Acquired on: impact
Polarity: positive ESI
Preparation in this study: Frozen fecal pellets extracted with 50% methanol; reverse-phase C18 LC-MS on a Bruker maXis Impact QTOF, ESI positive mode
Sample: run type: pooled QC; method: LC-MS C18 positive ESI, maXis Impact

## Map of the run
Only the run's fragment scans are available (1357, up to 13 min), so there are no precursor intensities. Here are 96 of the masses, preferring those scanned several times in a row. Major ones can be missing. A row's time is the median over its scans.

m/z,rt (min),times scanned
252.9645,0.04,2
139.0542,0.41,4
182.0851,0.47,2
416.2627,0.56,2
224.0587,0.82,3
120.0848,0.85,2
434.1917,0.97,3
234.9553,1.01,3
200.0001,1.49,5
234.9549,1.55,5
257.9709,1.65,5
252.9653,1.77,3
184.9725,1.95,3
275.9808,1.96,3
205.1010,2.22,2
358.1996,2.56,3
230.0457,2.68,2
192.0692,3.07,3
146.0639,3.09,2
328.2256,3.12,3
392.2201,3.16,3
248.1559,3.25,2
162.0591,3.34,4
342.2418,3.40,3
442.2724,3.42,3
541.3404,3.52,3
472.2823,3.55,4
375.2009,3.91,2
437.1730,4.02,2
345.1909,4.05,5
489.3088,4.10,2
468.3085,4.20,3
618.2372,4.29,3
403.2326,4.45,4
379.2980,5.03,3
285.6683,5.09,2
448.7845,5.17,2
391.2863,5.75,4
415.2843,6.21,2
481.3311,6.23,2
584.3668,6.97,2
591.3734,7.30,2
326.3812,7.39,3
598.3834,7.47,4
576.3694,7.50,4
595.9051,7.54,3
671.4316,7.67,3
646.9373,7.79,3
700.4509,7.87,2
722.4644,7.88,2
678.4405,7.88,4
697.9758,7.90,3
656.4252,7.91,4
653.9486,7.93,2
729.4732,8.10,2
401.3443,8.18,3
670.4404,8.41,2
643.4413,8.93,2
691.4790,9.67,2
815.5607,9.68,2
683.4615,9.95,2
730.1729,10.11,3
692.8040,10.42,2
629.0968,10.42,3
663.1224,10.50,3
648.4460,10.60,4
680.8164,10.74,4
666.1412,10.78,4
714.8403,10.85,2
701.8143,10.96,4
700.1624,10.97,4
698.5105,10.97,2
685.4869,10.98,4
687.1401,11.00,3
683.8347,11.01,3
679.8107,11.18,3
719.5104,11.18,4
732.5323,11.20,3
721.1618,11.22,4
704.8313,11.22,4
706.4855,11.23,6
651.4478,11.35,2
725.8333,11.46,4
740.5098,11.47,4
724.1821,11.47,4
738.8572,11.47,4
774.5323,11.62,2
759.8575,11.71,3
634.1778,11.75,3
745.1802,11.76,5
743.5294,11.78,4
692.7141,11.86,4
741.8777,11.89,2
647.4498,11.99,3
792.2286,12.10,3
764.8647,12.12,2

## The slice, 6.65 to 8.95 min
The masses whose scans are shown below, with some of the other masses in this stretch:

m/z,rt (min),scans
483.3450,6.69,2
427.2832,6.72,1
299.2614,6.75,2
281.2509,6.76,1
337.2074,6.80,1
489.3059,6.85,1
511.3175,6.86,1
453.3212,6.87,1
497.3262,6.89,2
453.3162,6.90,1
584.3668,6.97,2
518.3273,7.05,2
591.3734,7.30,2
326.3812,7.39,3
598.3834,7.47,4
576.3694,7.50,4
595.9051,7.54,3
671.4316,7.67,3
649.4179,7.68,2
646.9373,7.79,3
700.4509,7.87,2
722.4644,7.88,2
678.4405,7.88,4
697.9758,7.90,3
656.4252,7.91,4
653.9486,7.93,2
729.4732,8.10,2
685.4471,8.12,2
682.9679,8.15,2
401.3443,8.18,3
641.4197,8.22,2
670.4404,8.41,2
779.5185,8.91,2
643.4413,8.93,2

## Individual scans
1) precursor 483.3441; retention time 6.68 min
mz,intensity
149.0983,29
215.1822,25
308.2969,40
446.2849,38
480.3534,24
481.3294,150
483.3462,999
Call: Formula candidates: C26H47N2O6+ 0.14. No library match.

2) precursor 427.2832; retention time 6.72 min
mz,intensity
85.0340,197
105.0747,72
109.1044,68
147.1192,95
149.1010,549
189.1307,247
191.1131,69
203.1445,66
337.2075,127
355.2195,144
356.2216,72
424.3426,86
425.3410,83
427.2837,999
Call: Ion formula C25H40NaO4+; adduct and structure open. Another ion of the same compound would help confirm this. Some main peaks are unassigned, so the spectrum may be mixed.

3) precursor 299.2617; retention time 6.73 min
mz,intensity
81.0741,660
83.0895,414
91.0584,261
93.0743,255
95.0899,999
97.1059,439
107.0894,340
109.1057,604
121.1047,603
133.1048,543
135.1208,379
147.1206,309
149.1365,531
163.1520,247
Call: Ion formula C18H35O3+; adduct and structure open. A better scan would help confirm this. Some main peaks are unassigned, so the spectrum may be mixed.

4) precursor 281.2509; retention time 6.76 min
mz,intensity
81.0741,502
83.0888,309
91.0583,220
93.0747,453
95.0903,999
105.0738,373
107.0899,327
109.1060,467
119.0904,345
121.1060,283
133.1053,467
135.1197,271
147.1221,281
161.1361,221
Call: Ion formula C18H33O2+; adduct and structure open. Some main peaks are unassigned, so the spectrum may be mixed.

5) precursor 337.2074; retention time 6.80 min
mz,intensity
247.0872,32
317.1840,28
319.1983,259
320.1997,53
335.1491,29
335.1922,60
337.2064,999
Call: Mass differences fit H2O to 319.1983. Formula candidates: C17H29N4OS+ 0.63. If right, neutral C17H28N4OS, [M+H]+. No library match.

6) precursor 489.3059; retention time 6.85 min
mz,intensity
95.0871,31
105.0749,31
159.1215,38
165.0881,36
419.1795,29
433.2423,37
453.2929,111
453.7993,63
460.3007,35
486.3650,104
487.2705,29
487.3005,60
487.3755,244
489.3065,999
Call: Mass differences fit C4H8 to 433.2423. No formula scored well. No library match.

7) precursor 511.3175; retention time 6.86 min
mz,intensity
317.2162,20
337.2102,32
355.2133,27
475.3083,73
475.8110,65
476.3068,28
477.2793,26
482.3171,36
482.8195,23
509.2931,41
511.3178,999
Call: Tentative composition C26H49NaO6P+. Another ion of the same compound would help confirm this.

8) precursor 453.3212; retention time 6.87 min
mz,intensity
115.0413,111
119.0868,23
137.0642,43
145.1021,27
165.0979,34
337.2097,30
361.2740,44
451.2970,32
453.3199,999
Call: Ion formula C24H46NaO6+; adduct and structure open. A better scan would help confirm this.

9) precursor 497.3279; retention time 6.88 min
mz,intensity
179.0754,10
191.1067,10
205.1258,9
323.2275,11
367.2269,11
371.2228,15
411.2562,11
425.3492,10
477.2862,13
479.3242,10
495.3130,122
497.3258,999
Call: Tentative composition C29H46NaO5+. A better scan would help confirm this.

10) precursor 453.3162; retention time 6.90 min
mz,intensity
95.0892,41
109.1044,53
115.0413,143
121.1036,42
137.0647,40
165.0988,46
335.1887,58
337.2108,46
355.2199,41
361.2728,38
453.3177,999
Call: Tentative composition C24H46NaO6+. A better scan would help confirm this.

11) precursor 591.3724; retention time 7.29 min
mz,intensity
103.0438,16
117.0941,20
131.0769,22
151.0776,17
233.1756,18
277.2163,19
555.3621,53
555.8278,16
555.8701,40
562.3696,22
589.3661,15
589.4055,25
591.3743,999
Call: Tentative composition C30H56O9P+. Another ion of the same compound would help confirm this.

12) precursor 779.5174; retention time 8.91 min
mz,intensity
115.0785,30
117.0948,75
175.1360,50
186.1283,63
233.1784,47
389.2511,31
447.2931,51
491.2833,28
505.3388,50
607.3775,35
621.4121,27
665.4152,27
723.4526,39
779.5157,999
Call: Mass differences fit C4H8 to 723.4526. No formula scored well. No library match.

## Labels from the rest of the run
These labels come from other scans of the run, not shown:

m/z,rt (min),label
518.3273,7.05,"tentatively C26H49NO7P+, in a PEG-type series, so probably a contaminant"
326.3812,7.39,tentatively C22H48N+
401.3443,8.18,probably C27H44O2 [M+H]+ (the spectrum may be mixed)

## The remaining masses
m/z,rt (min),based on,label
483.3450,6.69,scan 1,unassigned
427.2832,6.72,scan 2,probably C25H40NaO4+ (the spectrum may be mixed)
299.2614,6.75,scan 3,probably C18H35O3+ (the spectrum may be mixed)
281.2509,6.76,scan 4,probably C18H33O2+ (the spectrum may be mixed)
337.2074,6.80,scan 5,unassigned
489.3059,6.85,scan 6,unassigned
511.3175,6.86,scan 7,tentatively C26H49NaO6P+
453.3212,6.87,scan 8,probably C24H46NaO6+
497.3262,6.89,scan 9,tentatively C29H46NaO5+
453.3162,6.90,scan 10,tentatively C24H46NaO6+
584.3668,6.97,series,"probably an ethoxylated polymer, one of a series with steps of C2H4O"
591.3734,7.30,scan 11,"tentatively C30H56O9P+, in a PEG-type series, so probably a contaminant"
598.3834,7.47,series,"probably an ethoxylated polymer, one of a series with steps of C2H4O"
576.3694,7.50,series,"probably an ethoxylated polymer, one of a series with steps of C2H4O"
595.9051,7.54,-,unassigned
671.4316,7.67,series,"probably an ethoxylated polymer, one of a series with steps of C2H4O"
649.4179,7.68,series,"probably an ethoxylated polymer, one of a series with steps of C2H4O"
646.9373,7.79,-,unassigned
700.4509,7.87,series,"probably an ethoxylated polymer, one of a series with steps of C2H4O"
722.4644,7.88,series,"probably an ethoxylated polymer, one of a series with steps of C2H4O"
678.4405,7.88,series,"probably an ethoxylated polymer, one of a series with steps of C2H4O"
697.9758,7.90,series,"probably an ethoxylated polymer, one of a series with steps of C2H4O"
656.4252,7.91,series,"probably an ethoxylated polymer, one of a series with steps of C2H4O"
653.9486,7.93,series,"probably an ethoxylated polymer, one of a series with steps of C2H4O"
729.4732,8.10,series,"probably an ethoxylated polymer, one of a series with steps of C2H4O"
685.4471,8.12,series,"probably an ethoxylated polymer, one of a series with steps of C2H4O"
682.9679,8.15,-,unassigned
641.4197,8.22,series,"probably an ethoxylated polymer, one of a series with steps of C2H4O"
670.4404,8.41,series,"probably an ethoxylated polymer, one of a series with steps of C2H4O"
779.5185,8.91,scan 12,unassigned
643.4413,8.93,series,"probably an ethoxylated polymer, one of a series with steps of C2H4O"